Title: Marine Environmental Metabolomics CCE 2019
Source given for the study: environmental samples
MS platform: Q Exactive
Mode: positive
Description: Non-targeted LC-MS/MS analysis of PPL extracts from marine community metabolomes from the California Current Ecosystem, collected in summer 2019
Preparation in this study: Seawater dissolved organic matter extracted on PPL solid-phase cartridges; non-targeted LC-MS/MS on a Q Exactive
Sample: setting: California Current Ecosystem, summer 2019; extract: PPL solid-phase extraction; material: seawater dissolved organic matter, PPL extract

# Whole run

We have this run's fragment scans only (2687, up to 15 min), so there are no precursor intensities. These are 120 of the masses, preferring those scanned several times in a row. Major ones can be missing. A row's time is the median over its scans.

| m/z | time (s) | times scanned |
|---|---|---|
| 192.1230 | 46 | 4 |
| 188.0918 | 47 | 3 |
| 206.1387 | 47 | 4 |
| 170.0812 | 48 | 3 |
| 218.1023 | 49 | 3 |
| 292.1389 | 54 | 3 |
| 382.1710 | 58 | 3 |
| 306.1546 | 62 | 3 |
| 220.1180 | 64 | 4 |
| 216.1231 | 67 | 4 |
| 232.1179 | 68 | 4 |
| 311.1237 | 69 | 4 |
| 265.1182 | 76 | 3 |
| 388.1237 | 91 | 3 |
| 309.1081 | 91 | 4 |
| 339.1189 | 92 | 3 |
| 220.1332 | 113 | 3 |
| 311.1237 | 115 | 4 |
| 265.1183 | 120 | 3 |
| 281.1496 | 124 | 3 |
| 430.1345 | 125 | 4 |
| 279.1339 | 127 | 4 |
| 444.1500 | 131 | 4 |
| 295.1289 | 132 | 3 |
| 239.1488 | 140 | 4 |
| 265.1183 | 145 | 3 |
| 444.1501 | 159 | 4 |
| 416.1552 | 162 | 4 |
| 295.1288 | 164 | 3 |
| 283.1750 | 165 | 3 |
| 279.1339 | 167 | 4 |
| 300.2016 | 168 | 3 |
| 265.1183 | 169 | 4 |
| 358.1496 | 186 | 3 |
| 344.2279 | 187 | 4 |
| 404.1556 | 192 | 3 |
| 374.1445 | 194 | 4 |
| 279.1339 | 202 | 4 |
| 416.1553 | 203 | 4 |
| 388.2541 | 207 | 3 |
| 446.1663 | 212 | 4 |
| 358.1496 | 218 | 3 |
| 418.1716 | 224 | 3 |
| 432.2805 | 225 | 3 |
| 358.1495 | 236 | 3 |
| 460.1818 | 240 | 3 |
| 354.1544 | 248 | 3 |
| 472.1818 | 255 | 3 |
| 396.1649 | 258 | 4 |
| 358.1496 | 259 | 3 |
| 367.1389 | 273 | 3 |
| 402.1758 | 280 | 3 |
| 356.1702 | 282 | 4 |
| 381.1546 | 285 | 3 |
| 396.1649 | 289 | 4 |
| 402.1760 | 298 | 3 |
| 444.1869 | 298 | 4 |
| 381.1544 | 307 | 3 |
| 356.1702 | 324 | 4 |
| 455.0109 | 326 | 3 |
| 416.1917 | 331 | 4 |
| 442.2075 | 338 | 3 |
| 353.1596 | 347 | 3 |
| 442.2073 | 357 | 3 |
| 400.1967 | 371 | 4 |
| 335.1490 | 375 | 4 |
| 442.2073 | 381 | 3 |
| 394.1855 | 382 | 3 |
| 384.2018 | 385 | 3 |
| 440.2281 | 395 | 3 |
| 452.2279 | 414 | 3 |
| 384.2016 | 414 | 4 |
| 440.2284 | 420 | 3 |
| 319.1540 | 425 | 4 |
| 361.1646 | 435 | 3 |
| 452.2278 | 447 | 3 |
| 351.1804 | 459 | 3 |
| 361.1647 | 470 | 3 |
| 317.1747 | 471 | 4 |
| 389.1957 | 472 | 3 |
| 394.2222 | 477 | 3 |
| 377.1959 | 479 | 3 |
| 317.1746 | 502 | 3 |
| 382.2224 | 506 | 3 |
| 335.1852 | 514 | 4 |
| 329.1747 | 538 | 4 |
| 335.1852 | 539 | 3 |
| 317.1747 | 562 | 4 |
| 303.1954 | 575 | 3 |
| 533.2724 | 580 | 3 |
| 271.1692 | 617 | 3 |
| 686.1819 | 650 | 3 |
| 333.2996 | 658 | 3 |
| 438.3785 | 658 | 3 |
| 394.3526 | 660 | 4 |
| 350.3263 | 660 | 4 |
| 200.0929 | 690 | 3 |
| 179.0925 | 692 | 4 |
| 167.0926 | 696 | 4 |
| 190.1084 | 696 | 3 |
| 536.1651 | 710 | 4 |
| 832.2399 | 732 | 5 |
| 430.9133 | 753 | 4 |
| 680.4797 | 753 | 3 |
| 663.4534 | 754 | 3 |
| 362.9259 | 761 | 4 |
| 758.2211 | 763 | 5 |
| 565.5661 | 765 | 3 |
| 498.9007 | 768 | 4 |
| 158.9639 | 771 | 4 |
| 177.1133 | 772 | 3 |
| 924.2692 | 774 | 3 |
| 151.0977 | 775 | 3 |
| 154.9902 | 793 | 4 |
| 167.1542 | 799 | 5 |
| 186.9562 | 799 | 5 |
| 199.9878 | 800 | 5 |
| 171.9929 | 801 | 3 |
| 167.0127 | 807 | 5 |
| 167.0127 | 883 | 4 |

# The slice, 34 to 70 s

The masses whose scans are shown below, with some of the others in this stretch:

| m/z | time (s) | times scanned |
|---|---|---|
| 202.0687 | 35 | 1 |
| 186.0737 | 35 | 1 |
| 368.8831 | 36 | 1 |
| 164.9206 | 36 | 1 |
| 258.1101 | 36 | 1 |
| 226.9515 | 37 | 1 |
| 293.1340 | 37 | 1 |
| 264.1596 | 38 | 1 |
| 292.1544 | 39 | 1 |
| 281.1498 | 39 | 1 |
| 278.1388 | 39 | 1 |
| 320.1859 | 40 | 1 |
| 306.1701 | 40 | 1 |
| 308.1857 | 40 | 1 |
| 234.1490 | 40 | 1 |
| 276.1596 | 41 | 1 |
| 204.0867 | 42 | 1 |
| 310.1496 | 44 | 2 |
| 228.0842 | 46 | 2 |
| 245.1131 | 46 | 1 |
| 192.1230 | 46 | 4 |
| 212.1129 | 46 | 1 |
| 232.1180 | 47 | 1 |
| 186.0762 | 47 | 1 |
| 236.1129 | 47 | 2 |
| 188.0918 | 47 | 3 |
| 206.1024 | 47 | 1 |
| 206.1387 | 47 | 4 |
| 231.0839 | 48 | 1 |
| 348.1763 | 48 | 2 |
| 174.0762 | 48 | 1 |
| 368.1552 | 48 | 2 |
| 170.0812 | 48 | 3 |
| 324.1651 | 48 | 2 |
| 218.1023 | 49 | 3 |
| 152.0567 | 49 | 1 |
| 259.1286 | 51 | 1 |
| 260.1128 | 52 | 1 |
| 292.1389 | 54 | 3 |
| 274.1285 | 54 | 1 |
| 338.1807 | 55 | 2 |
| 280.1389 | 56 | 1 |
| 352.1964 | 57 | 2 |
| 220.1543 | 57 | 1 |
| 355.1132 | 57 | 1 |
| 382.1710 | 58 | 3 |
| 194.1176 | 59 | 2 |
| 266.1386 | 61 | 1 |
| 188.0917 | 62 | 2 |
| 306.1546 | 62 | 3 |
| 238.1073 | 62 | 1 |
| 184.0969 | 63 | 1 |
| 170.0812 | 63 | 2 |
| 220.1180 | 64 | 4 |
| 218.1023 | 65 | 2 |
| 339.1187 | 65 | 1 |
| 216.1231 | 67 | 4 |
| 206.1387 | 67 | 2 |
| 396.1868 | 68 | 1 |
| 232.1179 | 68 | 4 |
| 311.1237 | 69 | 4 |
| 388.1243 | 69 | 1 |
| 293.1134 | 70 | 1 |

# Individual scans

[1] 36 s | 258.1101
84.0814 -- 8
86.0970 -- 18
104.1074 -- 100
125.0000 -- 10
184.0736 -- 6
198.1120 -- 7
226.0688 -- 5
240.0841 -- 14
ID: Ion formula C8H21NO6P+; adduct and structure open.
Annotated peaks: m/z 84.0814 C5H10N+; m/z 86.0970 C5H12N+ (C3H9O6P lost); m/z 104.1074 C5H14NO+ (C3H7O5P lost); m/z 125.0000 C2H6O4P+ (C6H15NO2 lost); m/z 184.0736 C5H15NO4P+ (C3H6O2 lost)

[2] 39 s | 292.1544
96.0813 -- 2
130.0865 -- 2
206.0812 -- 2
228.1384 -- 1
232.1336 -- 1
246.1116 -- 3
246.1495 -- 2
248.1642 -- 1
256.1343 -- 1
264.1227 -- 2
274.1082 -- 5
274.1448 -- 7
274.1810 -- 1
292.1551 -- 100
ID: Ion formula C16H22NO4+; adduct and structure open.
Annotated peaks: m/z 96.0813 C6H10N+ (C10H12O4 lost); m/z 130.0865 C6H12NO2+ (C10H10O2 lost); m/z 206.0812 C11H12NO3+ (C5H10O lost); m/z 228.1384 C15H18NO+ (CH2O2 + H2O lost); m/z 232.1336 C14H18NO2+ (C2H4O2 lost); m/z 246.1495 C15H20NO2+ (CH2O2 lost); m/z 256.1343 C16H18NO2+ (2 H2O lost); m/z 274.1448 C16H20NO3+ (H2O lost); m/z 292.1551 C16H22NO4+ (precursor)

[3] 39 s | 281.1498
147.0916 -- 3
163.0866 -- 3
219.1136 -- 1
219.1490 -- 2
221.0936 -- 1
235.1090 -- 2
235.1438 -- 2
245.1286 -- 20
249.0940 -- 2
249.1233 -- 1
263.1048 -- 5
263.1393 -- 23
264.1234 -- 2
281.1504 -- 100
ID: Ion formula C14H21N2O4+; adduct and structure open.
Annotated peaks: m/z 147.0916 C9H11N2+ (C5H10O4 lost); m/z 163.0866 C9H11N2O+ (C5H10O3 lost); m/z 219.1136 C12H15N2O2+ (C2H6O2 lost); m/z 219.1490 C13H19N2O+ (CH2O3 lost); m/z 221.0936 C11H13N2O3+ (C3H8O lost); m/z 235.1090 C12H15N2O3+ (C2H6O lost); m/z 245.1286 C14H17N2O2+ (2 H2O lost); m/z 249.1233 C13H17N2O3+ (CH4O lost); m/z 263.1393 C14H19N2O3+ (H2O lost); m/z 264.1234 C14H18NO4+ (NH3 lost); m/z 281.1504 C14H21N2O4+ (precursor)

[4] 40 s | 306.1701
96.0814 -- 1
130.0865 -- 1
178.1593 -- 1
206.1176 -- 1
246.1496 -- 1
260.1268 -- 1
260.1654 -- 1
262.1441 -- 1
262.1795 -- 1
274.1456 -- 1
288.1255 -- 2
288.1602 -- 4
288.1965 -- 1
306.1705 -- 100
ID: Ion formula C17H24NO4+; adduct and structure open.
Annotated peaks: m/z 96.0814 C6H10N+; m/z 130.0865 C6H12NO2+ (C11H12O2 lost); m/z 178.1593 C12H20N+ (C5H4O4 lost); m/z 206.1176 C12H16NO2+ (C5H8O2 lost); m/z 246.1496 C15H20NO2+ (C2H4O2 lost); m/z 260.1654 C16H22NO2+ (CH2O2 lost); m/z 262.1441 C15H20NO3+ (C2H4O lost); m/z 274.1456 C16H20NO3+ (CH4O lost); m/z 288.1602 C17H22NO3+ (H2O lost); m/z 306.1705 C17H24NO4+ (precursor)

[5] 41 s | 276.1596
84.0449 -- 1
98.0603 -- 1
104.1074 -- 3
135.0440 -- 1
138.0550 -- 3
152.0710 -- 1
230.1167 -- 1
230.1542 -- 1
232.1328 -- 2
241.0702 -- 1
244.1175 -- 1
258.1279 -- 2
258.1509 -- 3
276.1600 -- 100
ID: Ion formula C16H22NO3+; adduct and structure open.
Annotated peaks: m/z 84.0449 C4H6NO+ (C12H16O2 lost); m/z 98.0603 C5H8NO+ (C11H14O2 lost); m/z 104.1074 C5H14NO+ (C11H8O2 lost); m/z 135.0440 C8H7O2+ (C8H15NO lost); m/z 138.0550 C7H8NO2+ (C9H14O lost); m/z 152.0710 C8H10NO2+ (C8H12O lost); m/z 230.1542 C15H20NO+ (CH2O2 lost); m/z 276.1600 C16H22NO3+ (precursor)
Ranked candidates for C16H21NO3 [M+H]+: Annotine, CC12CC34C5CCCN3CC=CC4(O)C1CC5OC2=O 0.26; O=C1CC2=C(CCCN3CCC4=CCC(O)CC423)CO1 0.11; CC1CC(=O)C23CCC(=O)N4CCCC42C(=O)CC3C1 0.03; other 0.60

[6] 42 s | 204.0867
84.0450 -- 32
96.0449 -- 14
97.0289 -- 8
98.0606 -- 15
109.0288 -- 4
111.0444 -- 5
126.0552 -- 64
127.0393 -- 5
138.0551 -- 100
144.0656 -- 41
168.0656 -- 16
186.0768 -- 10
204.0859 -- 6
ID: Ion formula C8H14NO5+; adduct and structure open. Possibly formed in the source.
Annotated peaks: m/z 84.0450 C4H6NO+ (C4H8O4 lost); m/z 96.0449 C5H6NO+ (C3H8O4 lost); m/z 97.0289 C5H5O2+ (C3H9NO3 lost); m/z 98.0606 C5H8NO+ (C3H6O4 lost); m/z 109.0288 C6H5O2+; m/z 111.0444 C6H7O2+ (C2H7NO3 lost); m/z 126.0552 C6H8NO2+ (C2H6O3 lost); m/z 127.0393 C6H7O3+ (C2H7NO2 lost); m/z 138.0551 C7H8NO2+; m/z 144.0656 C6H10NO3+ (C2H4O2 lost); m/z 168.0656 C8H10NO3+ (2 H2O lost); m/z 186.0768 C8H12NO4+ (H2O lost); m/z 204.0859 C8H14NO5+ (precursor)

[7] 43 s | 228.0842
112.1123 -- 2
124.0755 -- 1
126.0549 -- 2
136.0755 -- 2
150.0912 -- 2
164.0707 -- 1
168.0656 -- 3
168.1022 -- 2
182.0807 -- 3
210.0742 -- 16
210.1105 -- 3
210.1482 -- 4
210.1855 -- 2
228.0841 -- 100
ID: C8H15NNaO5+; most likely C8H15NO5 as [M+Na]+. No structure assigned.
Annotated peaks: m/z 124.0755 C7H10NO+; m/z 126.0549 C6H8NO2+; m/z 136.0755 C8H10NO+; m/z 168.0656 C8H10NO3+; m/z 210.0742 C8H13NNaO4+ (H2O lost); m/z 228.0841 C8H15NNaO5+ (precursor)

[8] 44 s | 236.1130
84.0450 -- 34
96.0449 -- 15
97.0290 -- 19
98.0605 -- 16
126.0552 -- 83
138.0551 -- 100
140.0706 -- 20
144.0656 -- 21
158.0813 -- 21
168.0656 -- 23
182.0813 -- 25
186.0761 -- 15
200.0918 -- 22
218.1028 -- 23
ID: Likely Methyl 2-acetamido-2-deoxy-glucopyranoside, COC1OC(CO)C(O)C(O)C1NC(C)=O or a close isomer (C9H17NO6, [M+H]+).
Annotated peaks: m/z 84.0450 C4H6NO+ (C5H12O5 lost); m/z 96.0449 C5H6NO+; m/z 97.0290 C5H5O2+; m/z 98.0605 C5H8NO+ (C4H10O5 lost); m/z 126.0552 C6H8NO2+; m/z 138.0551 C7H8NO2+; m/z 140.0706 C7H10NO2+; m/z 144.0656 C6H10NO3+ (C3H8O3 lost); m/z 158.0813 C7H12NO3+ (C2H6O3 lost); m/z 168.0656 C8H10NO3+; m/z 182.0813 C9H12NO3+ (3 H2O lost); m/z 186.0761 C8H12NO4+; m/z 200.0918 C9H14NO4+ (2 H2O lost); m/z 218.1028 C9H16NO5+ (H2O lost)

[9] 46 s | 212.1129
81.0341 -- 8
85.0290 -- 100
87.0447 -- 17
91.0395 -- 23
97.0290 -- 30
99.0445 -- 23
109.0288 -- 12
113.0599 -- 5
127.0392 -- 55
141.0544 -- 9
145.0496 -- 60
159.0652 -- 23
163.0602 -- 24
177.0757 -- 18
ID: C7H18NO6+; most likely C7H14O6 as [M+NH4]+. No structure assigned.
Annotated peaks: m/z 81.0341 C5H5O+; m/z 85.0290 C4H5O2+; m/z 87.0447 C4H7O2+; m/z 91.0395 C3H7O3+ (C4H11NO3 lost); m/z 97.0290 C5H5O2+; m/z 99.0445 C5H7O2+; m/z 109.0288 C6H5O2+; m/z 113.0599 C6H9O2+; m/z 127.0392 C6H7O3+; m/z 141.0544 C7H9O3+; m/z 145.0496 C6H9O4+; m/z 159.0652 C7H11O4+ (2 H2O + NH3 lost); m/z 163.0602 C6H11O5+; m/z 177.0757 C7H13O5+ (H2O + NH3 lost)

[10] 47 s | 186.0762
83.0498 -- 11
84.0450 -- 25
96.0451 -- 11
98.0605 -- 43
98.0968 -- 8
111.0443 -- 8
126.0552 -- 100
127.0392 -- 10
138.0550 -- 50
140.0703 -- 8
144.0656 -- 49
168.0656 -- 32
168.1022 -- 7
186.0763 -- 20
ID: Ion formula C8H12NO4+; adduct and structure open. Possibly formed in the source.
Annotated peaks: m/z 83.0498 C5H7O+ (C3H5NO3 lost); m/z 84.0450 C4H6NO+ (C4H6O3 lost); m/z 96.0451 C5H6NO+ (C3H6O3 lost); m/z 98.0605 C5H8NO+ (C3H4O3 lost); m/z 98.0968 C6H12N+ (C2O4 lost); m/z 111.0443 C6H7O2+ (C2H5NO2 lost); m/z 126.0552 C6H8NO2+ (C2H4O2 lost); m/z 127.0392 C6H7O3+ (C2H5NO lost); m/z 138.0550 C7H8NO2+ (CH4O2 lost); m/z 140.0703 C7H10NO2+ (CH2O2 lost); m/z 144.0656 C6H10NO3+ (C2H2O lost); m/z 168.0656 C8H10NO3+ (H2O lost); m/z 186.0763 C8H12NO4+ (precursor)

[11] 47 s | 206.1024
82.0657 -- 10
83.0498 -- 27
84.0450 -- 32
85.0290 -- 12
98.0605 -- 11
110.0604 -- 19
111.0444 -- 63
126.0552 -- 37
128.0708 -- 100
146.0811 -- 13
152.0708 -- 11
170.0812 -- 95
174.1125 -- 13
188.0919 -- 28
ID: Elutes with scan 7, and together they fit one molecule, C8H15NO5, as [M+Na]+ there and [M+H]+ here. The ion is then C8H16NO5+.
Annotated peaks: m/z 82.0657 C5H8N+ (C3H8O5 lost); m/z 83.0498 C5H7O+ (C3H9NO4 lost); m/z 84.0450 C4H6NO+ (C4H10O4 lost); m/z 85.0290 C4H5O2+ (C4H11NO3 lost); m/z 98.0605 C5H8NO+ (C3H8O4 lost); m/z 110.0604 C6H8NO+; m/z 111.0444 C6H7O2+; m/z 126.0552 C6H8NO2+; m/z 128.0708 C6H10NO2+ (C2H6O3 lost); m/z 146.0811 C6H12NO3+ (C2H4O2 lost); m/z 152.0708 C8H10NO2+ (3 H2O lost); m/z 170.0812 C8H12NO3+ (2 H2O lost); m/z 188.0919 C8H14NO4+ (H2O lost)

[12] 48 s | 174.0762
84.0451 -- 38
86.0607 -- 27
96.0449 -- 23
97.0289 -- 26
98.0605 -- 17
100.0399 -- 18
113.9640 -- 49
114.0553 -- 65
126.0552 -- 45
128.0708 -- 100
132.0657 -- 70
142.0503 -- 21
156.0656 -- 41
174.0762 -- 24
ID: Ion formula C7H12NO4+; adduct and structure open.
Annotated peaks: m/z 84.0451 C4H6NO+ (C3H6O3 lost); m/z 86.0607 C4H8NO+ (C3H4O3 lost); m/z 96.0449 C5H6NO+ (C2H6O3 lost); m/z 97.0289 C5H5O2+ (C2H7NO2 lost); m/z 98.0605 C5H8NO+ (C2H4O3 lost); m/z 100.0399 C4H6NO2+ (C3H6O2 lost); m/z 114.0553 C5H8NO2+ (C2H4O2 lost); m/z 126.0552 C6H8NO2+ (CH4O2 lost); m/z 128.0708 C6H10NO2+ (CH2O2 lost); m/z 132.0657 C5H10NO3+ (C2H2O lost); m/z 142.0503 C6H8NO3+ (CH4O lost); m/z 156.0656 C7H10NO3+ (H2O lost); m/z 174.0762 C7H12NO4+ (precursor)

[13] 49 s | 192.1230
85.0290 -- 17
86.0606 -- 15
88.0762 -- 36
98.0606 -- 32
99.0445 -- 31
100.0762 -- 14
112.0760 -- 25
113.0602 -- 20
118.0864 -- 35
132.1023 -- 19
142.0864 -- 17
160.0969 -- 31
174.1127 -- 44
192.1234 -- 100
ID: Ion formula C8H18NO4+; adduct and structure open.
Annotated peaks: m/z 85.0290 C4H5O2+; m/z 86.0606 C4H8NO+ (C4H10O3 lost); m/z 88.0762 C4H10NO+ (C4H8O3 lost); m/z 98.0606 C5H8NO+; m/z 99.0445 C5H7O2+; m/z 100.0762 C5H10NO+ (C3H8O3 lost); m/z 112.0760 C6H10NO+; m/z 113.0602 C6H9O2+; m/z 118.0864 C5H12NO2+ (C3H6O2 lost); m/z 132.1023 C6H14NO2+ (C2H4O2 lost); m/z 142.0864 C7H12NO2+; m/z 160.0969 C7H14NO3+ (CH4O lost); m/z 174.1127 C8H16NO3+ (H2O lost); m/z 192.1234 C8H18NO4+ (precursor)

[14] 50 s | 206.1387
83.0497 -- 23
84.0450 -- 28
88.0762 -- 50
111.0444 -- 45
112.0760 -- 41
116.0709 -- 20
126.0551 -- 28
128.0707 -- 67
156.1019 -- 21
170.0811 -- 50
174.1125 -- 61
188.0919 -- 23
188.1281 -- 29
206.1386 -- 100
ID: Ion formula C9H20NO4+; adduct and structure open.
Annotated peaks: m/z 83.0497 C5H7O+; m/z 84.0450 C4H6NO+; m/z 88.0762 C4H10NO+ (C5H10O3 lost); m/z 111.0444 C6H7O2+; m/z 112.0760 C6H10NO+; m/z 116.0709 C5H10NO2+ (C4H10O2 lost); m/z 126.0551 C6H8NO2+; m/z 128.0707 C6H10NO2+; m/z 156.1019 C8H14NO2+; m/z 174.1125 C8H16NO3+ (CH4O lost); m/z 188.1281 C9H18NO3+ (H2O lost); m/z 206.1386 C9H20NO4+ (precursor)

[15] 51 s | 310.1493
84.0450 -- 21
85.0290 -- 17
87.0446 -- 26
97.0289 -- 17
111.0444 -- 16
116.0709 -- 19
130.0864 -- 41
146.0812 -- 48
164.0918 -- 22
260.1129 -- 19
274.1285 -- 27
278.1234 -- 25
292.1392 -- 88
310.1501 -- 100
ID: Ion formula C12H24NO8+; adduct and structure open.
Annotated peaks: m/z 84.0450 C4H6NO+; m/z 85.0290 C4H5O2+; m/z 87.0446 C4H7O2+; m/z 97.0289 C5H5O2+; m/z 111.0444 C6H7O2+; m/z 116.0709 C5H10NO2+ (C7H14O6 lost); m/z 130.0864 C6H12NO2+ (C6H12O6 lost); m/z 146.0812 C6H12NO3+ (C6H12O5 lost); m/z 164.0918 C6H14NO4+ (C6H10O4 lost); m/z 260.1129 C11H18NO6+; m/z 274.1285 C12H20NO6+ (2 H2O lost); m/z 278.1234 C11H20NO7+ (CH4O lost); m/z 292.1392 C12H22NO7+ (H2O lost); m/z 310.1501 C12H24NO8+ (precursor)

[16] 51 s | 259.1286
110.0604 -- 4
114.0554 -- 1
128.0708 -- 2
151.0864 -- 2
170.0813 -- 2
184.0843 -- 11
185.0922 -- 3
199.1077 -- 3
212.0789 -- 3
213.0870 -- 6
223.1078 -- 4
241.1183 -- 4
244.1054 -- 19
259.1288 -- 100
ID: C11H19N2O5+; most likely C11H18N2O5 as [M+H]+. No structure assigned.
Annotated peaks: m/z 110.0604 C6H8NO+ (C5H11NO4 lost); m/z 114.0554 C5H8NO2+ (C6H11NO3 lost); m/z 128.0708 C6H10NO2+ (C5H9NO3 lost); m/z 151.0864 C8H11N2O+ (C3H8O4 lost); m/z 170.0813 C8H12NO3+ (C3H7NO2 lost); m/z 184.0843 C8H12N2O3+•; m/z 185.0922 C8H13N2O3+ (C3H6O2 lost); m/z 199.1077 C9H15N2O3+ (C2H4O2 lost); m/z 212.0789 C9H12N2O4+•; m/z 213.0870 C9H13N2O4+ (C2H6O lost); m/z 223.1078 C11H15N2O3+ (2 H2O lost); m/z 241.1183 C11H17N2O4+ (H2O lost); m/z 244.1054 C10H16N2O5+•; m/z 259.1288 C11H19N2O5+ (precursor)
Ranked candidates for C11H18N2O5 [M+H]+: aplysiapalythine C, CN=C1CC(O)(CO)CC(NCC(=O)O)=C1OC 0.29; COC1=C(NC=C(O)CO)CC(O)(CO)CC1=N (in silico) 0.06; other 0.65

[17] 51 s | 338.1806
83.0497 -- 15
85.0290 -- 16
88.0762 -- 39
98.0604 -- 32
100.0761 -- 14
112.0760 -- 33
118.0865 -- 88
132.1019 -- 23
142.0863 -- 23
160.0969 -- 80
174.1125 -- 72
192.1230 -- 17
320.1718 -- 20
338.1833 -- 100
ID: Ion formula C14H28NO8+; adduct and structure open.
Annotated peaks: m/z 83.0497 C5H7O+; m/z 85.0290 C4H5O2+; m/z 88.0762 C4H10NO+; m/z 98.0604 C5H8NO+; m/z 100.0761 C5H10NO+; m/z 112.0760 C6H10NO+; m/z 118.0865 C5H12NO2+; m/z 132.1019 C6H14NO2+; m/z 142.0863 C7H12NO2+ (C7H16O6 lost); m/z 160.0969 C7H14NO3+ (C7H14O5 lost); m/z 174.1125 C8H16NO3+ (C6H12O5 lost); m/z 192.1230 C8H18NO4+ (C6H10O4 lost); m/z 320.1718 C14H26NO7+ (H2O lost); m/z 338.1833 C14H28NO8+ (precursor)

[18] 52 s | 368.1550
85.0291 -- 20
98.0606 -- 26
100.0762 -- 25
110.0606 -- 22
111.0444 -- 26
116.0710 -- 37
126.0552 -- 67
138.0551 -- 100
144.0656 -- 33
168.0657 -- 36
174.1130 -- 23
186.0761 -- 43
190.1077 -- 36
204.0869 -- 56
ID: C14H26NO10+; most likely C14H25NO10 as [M+H]+. No structure assigned.
Annotated peaks: m/z 85.0291 C4H5O2+; m/z 98.0606 C5H8NO+; m/z 100.0762 C5H10NO+; m/z 110.0606 C6H8NO+; m/z 111.0444 C6H7O2+; m/z 116.0710 C5H10NO2+; m/z 126.0552 C6H8NO2+; m/z 138.0551 C7H8NO2+; m/z 144.0656 C6H10NO3+; m/z 168.0657 C8H10NO3+; m/z 174.1130 C8H16NO3+ (C6H10O7 lost); m/z 186.0761 C8H12NO4+ (C6H14O6 lost); m/z 190.1077 C8H16NO4+ (C6H10O6 lost); m/z 204.0869 C8H14NO5+ (C6H12O5 lost)

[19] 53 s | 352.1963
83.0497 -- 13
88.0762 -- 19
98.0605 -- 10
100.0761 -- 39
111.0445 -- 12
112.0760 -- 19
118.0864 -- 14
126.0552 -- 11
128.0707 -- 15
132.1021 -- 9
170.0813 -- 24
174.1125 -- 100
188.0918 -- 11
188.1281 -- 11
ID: Ion formula C15H30NO8+; adduct and structure open.
Annotated peaks: m/z 83.0497 C5H7O+; m/z 88.0762 C4H10NO+; m/z 98.0605 C5H8NO+; m/z 100.0761 C5H10NO+; m/z 111.0445 C6H7O2+; m/z 112.0760 C6H10NO+; m/z 118.0864 C5H12NO2+; m/z 126.0552 C6H8NO2+; m/z 128.0707 C6H10NO2+; m/z 132.1021 C6H14NO2+; m/z 170.0813 C8H12NO3+; m/z 174.1125 C8H16NO3+ (C7H14O5 lost); m/z 188.0918 C8H14NO4+ (C7H16O4 lost); m/z 188.1281 C9H18NO3+ (C6H12O5 lost)

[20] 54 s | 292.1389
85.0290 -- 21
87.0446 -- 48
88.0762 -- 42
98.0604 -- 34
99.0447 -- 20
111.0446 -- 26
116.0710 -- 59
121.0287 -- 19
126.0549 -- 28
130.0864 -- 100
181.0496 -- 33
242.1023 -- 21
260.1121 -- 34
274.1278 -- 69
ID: Ion formula C12H22NO7+; adduct and structure open.
Annotated peaks: m/z 85.0290 C4H5O2+; m/z 87.0446 C4H7O2+; m/z 88.0762 C4H10NO+; m/z 98.0604 C5H8NO+ (C7H14O6 lost); m/z 99.0447 C5H7O2+ (C7H15NO5 lost); m/z 111.0446 C6H7O2+ (C6H15NO5 lost); m/z 116.0710 C5H10NO2+ (C7H12O5 lost); m/z 121.0287 C7H5O2+; m/z 126.0549 C6H8NO2+ (C6H14O5 lost); m/z 130.0864 C6H12NO2+ (C6H10O5 lost); m/z 181.0496 C9H9O4+; m/z 242.1023 C11H16NO5+

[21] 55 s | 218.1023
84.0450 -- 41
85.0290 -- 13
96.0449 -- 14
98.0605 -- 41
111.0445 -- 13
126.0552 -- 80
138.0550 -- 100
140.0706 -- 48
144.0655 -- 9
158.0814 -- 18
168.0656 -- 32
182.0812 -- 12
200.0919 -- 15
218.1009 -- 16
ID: Elutes with scan 8, and together they fit one molecule, C9H17NO6, as [M+H]+ there and [M+H-H2O]+ here. So this ion is probably C9H16NO5+.
Annotated peaks: m/z 84.0450 C4H6NO+ (C5H10O4 lost); m/z 85.0290 C4H5O2+ (C5H11NO3 lost); m/z 96.0449 C5H6NO+ (C4H10O4 lost); m/z 98.0605 C5H8NO+ (C4H8O4 lost); m/z 111.0445 C6H7O2+ (C3H9NO3 lost); m/z 126.0552 C6H8NO2+ (C3H8O3 lost); m/z 138.0550 C7H8NO2+; m/z 140.0706 C7H10NO2+ (C2H6O3 lost); m/z 144.0655 C6H10NO3+ (C3H6O2 lost); m/z 158.0814 C7H12NO3+ (C2H4O2 lost); m/z 168.0656 C8H10NO3+; m/z 182.0812 C9H12NO3+ (2 H2O lost); m/z 200.0919 C9H14NO4+ (H2O lost); m/z 218.1009 C9H16NO5+ (precursor)

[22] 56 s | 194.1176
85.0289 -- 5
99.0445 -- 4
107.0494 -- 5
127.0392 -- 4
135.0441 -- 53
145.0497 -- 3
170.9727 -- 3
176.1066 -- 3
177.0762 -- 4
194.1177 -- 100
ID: Ion formula C11H16NO2+; adduct and structure open.
Annotated peaks: m/z 85.0289 C4H5O2+ (C7H11N lost); m/z 99.0445 C5H7O2+ (C6H9N lost); m/z 107.0494 C7H7O+ (C4H9NO lost); m/z 135.0441 C8H7O2+ (C3H9N lost); m/z 176.1066 C11H14NO+ (H2O lost); m/z 194.1177 C11H16NO2+ (precursor)

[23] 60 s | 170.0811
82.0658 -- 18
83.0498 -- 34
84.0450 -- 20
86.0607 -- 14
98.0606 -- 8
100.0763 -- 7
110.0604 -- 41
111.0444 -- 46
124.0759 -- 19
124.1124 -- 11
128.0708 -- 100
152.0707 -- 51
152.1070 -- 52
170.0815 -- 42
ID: Ion formula C8H12NO3+; adduct and structure open. Possibly formed in the source.
Annotated peaks: m/z 82.0658 C5H8N+ (C3H4O3 lost); m/z 83.0498 C5H7O+ (C3H5NO2 lost); m/z 84.0450 C4H6NO+ (C4H6O2 lost); m/z 86.0607 C4H8NO+ (C4H4O2 lost); m/z 98.0606 C5H8NO+ (C3H4O2 lost); m/z 100.0763 C5H10NO+ (C3H2O2 lost); m/z 110.0604 C6H8NO+ (C2H4O2 lost); m/z 111.0444 C6H7O2+ (C2H5NO lost); m/z 124.0759 C7H10NO+ (CH2O2 lost); m/z 128.0708 C6H10NO2+ (C2H2O lost); m/z 152.0707 C8H10NO2+ (H2O lost); m/z 170.0815 C8H12NO3+ (precursor)

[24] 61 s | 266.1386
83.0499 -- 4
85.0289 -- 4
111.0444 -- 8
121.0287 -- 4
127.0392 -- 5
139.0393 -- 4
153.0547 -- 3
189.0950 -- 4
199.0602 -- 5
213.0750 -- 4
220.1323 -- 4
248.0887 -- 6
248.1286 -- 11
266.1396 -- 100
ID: Ion formula C14H20NO4+; adduct and structure open.
Annotated peaks: m/z 83.0499 C5H7O+ (C9H13NO3 lost); m/z 85.0289 C4H5O2+ (C10H15NO2 lost); m/z 111.0444 C6H7O2+ (C8H13NO2 lost); m/z 121.0287 C7H5O2+ (C7H15NO2 lost); m/z 127.0392 C6H7O3+ (C8H13NO lost); m/z 139.0393 C7H7O3+ (C7H13NO lost); m/z 153.0547 C8H9O3+ (C6H11NO lost); m/z 248.1286 C14H18NO3+ (H2O lost); m/z 266.1396 C14H20NO4+ (precursor)

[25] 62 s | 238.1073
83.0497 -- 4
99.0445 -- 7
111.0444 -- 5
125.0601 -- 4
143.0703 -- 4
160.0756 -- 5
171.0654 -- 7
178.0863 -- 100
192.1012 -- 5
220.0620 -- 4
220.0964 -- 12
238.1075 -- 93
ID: C12H16NO4+; most likely C12H15NO4 as [M+H]+. No structure assigned.
Annotated peaks: m/z 83.0497 C5H7O+ (C7H9NO3 lost); m/z 99.0445 C5H7O2+ (C7H9NO2 lost); m/z 111.0444 C6H7O2+ (C6H9NO2 lost); m/z 125.0601 C7H9O2+ (C5H7NO2 lost); m/z 143.0703 C7H11O3+ (C5H5NO lost); m/z 160.0756 C10H10NO+ (C2H6O3 lost); m/z 171.0654 C8H11O4+ (C4H5N lost); m/z 178.0863 C10H12NO2+ (C2H4O2 lost); m/z 238.1075 C12H16NO4+ (precursor)

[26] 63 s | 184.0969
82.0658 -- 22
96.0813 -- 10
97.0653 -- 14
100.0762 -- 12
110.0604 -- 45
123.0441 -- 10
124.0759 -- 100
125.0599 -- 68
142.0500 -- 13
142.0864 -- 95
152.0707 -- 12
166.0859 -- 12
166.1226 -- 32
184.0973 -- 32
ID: Ion formula C9H14NO3+; adduct and structure open.
Annotated peaks: m/z 82.0658 C5H8N+ (C4H6O3 lost); m/z 96.0813 C6H10N+ (C3H4O3 lost); m/z 97.0653 C6H9O+ (C3H5NO2 lost); m/z 100.0762 C5H10NO+ (C4H4O2 lost); m/z 110.0604 C6H8NO+ (C3H6O2 lost); m/z 123.0441 C7H7O2+ (C2H7NO lost); m/z 124.0759 C7H10NO+ (C2H4O2 lost); m/z 125.0599 C7H9O2+ (C2H5NO lost); m/z 142.0500 C6H8NO3+ (C3H6 lost); m/z 142.0864 C7H12NO2+ (C2H2O lost); m/z 152.0707 C8H10NO2+ (CH4O lost); m/z 166.0859 C9H12NO2+ (H2O lost); m/z 184.0973 C9H14NO3+ (precursor)

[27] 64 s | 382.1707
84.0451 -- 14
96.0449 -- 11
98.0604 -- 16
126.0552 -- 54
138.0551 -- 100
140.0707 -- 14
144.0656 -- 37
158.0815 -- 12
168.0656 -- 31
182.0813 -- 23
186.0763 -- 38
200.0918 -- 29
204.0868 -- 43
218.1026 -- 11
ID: C15H28NO10+; most likely C15H27NO10 as [M+H]+. No structure assigned. Likely class: Organooxygen compounds.
Annotated peaks: m/z 84.0451 C4H6NO+; m/z 96.0449 C5H6NO+; m/z 98.0604 C5H8NO+; m/z 126.0552 C6H8NO2+; m/z 138.0551 C7H8NO2+; m/z 140.0707 C7H10NO2+; m/z 144.0656 C6H10NO3+; m/z 158.0815 C7H12NO3+; m/z 168.0656 C8H10NO3+; m/z 182.0813 C9H12NO3+; m/z 186.0763 C8H12NO4+ (C7H16O6 lost); m/z 200.0918 C9H14NO4+ (C6H14O6 lost); m/z 204.0868 C8H14NO5+ (C7H14O5 lost); m/z 218.1026 C9H16NO5+ (C6H12O5 lost)

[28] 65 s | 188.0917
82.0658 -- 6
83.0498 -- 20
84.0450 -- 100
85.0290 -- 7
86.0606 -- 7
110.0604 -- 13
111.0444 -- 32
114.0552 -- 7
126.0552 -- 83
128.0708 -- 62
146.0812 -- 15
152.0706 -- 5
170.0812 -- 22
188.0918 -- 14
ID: Ion formula C8H14NO4+; adduct and structure open. Possibly formed in the source.
Annotated peaks: m/z 82.0658 C5H8N+ (C3H6O4 lost); m/z 83.0498 C5H7O+ (C3H7NO3 lost); m/z 84.0450 C4H6NO+ (C4H8O3 lost); m/z 85.0290 C4H5O2+ (C4H9NO2 lost); m/z 86.0606 C4H8NO+ (C4H6O3 lost); m/z 110.0604 C6H8NO+ (C2H6O3 lost); m/z 111.0444 C6H7O2+ (C2H7NO2 lost); m/z 114.0552 C5H8NO2+ (C3H6O2 lost); m/z 126.0552 C6H8NO2+ (C2H6O2 lost); m/z 128.0708 C6H10NO2+ (C2H4O2 lost); m/z 146.0812 C6H12NO3+ (C2H2O lost); m/z 152.0706 C8H10NO2+ (2 H2O lost); m/z 170.0812 C8H12NO3+ (H2O lost); m/z 188.0918 C8H14NO4+ (precursor)

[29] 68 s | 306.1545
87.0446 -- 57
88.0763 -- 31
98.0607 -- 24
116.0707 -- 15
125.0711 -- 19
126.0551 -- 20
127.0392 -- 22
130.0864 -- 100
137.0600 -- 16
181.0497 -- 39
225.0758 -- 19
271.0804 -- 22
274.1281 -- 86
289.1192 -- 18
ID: Ion formula C13H24NO7+; adduct and structure open. Possibly formed in the source.
Annotated peaks: m/z 87.0446 C4H7O2+; m/z 88.0763 C4H10NO+; m/z 98.0607 C5H8NO+; m/z 116.0707 C5H10NO2+ (C8H14O5 lost); m/z 126.0551 C6H8NO2+ (C7H16O5 lost); m/z 127.0392 C6H7O3+ (C7H17NO4 lost); m/z 130.0864 C6H12NO2+ (C7H12O5 lost); m/z 137.0600 C8H9O2+; m/z 225.0758 C11H13O5+

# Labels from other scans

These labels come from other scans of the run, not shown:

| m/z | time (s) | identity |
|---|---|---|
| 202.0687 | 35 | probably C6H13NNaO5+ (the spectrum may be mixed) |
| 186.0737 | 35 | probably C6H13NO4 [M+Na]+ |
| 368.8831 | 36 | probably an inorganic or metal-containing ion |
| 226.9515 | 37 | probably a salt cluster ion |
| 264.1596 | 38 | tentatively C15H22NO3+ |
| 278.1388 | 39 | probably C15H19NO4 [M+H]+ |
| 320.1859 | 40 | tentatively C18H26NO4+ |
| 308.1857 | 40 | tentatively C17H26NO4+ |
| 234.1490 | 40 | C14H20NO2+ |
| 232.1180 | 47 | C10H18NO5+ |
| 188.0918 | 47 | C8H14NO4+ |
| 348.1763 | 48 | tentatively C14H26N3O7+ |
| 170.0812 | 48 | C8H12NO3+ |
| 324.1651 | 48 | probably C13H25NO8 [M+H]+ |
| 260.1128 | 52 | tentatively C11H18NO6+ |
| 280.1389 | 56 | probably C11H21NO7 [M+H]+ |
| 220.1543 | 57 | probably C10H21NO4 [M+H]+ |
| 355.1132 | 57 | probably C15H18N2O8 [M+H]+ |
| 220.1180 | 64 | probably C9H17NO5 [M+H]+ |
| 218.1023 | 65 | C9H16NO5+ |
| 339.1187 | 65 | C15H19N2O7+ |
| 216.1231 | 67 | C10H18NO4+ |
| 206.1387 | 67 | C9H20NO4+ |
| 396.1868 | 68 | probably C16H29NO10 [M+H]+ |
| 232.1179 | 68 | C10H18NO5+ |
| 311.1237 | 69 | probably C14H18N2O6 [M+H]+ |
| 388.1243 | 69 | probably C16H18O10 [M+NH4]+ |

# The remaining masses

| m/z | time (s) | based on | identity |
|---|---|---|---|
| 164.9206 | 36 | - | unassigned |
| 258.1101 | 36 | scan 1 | C8H21NO6P+ |
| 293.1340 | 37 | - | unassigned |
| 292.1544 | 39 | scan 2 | C16H22NO4+ |
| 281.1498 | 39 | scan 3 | C14H21N2O4+ |
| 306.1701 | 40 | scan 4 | C17H24NO4+ |
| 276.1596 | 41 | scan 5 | C16H22NO3+ |
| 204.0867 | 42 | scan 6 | C8H14NO5+ |
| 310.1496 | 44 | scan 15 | C12H24NO8+ |
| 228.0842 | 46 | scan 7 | probably C8H15NO5 [M+Na]+ |
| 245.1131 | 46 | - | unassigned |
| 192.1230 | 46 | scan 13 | C8H18NO4+ |
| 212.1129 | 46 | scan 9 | probably C7H14O6 [M+NH4]+ |
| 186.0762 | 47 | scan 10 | C8H12NO4+ |
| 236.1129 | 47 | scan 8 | likely Methyl 2-acetamido-2-deoxy-glucopyranoside or an isomer, C9H17NO6 [M+H]+ |
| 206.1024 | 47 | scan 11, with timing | probably [M+H]+ of the molecule that gives 228.0842 (C8H15NO5) |
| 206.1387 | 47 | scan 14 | C9H20NO4+ |
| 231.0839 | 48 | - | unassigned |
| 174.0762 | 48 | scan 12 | C7H12NO4+ |
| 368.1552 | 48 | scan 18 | probably C14H25NO10 [M+H]+ |
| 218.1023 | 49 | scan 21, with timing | probably [M+H-H2O]+ of the molecule that gives 236.1129 (likely Methyl 2-acetamido-2-deoxy-glucopyranoside or an isomer) |
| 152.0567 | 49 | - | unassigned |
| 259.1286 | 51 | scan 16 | probably C11H18N2O5 [M+H]+ |
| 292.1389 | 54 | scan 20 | C12H22NO7+ |
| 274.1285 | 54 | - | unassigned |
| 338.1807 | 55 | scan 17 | C14H28NO8+ |
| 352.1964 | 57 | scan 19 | C15H30NO8+ |
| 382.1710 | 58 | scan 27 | probably C15H27NO10 [M+H]+ |
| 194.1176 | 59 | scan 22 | C11H16NO2+ |
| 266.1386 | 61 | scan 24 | C14H20NO4+ |
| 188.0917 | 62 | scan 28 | C8H14NO4+ |
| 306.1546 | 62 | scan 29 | probably C13H24NO7+ |
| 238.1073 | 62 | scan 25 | probably C12H15NO4 [M+H]+ |
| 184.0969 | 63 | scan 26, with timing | probably [M+H-2H2O]+ of the molecule that gives 220.1180 (C9H17NO5) |
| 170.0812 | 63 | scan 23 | C8H12NO3+ |
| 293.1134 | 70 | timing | probably [M+H-H2O]+ of the molecule that gives 311.1237 (C14H18N2O6) |

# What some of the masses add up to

- At 46 s, 2 masses probably come from one molecule, C8H15NO5: 228.0842 [M+Na]+ and 206.1024 [M+H]+.
- At 47 s, 2 masses probably come from one molecule, likely Methyl 2-acetamido-2-deoxy-glucopyranoside or an isomer (C9H17NO6): 236.1129 [M+H]+ and 218.1023 [M+H-H2O]+.
- At 64 s, 2 masses probably come from one molecule, C9H17NO5: 220.1180 [M+H]+ and 184.0969 [M+H-2H2O]+.
- At 69 s, 2 masses probably come from one molecule, C14H18N2O6: 311.1237 [M+H]+ and 293.1134 [M+H-H2O]+.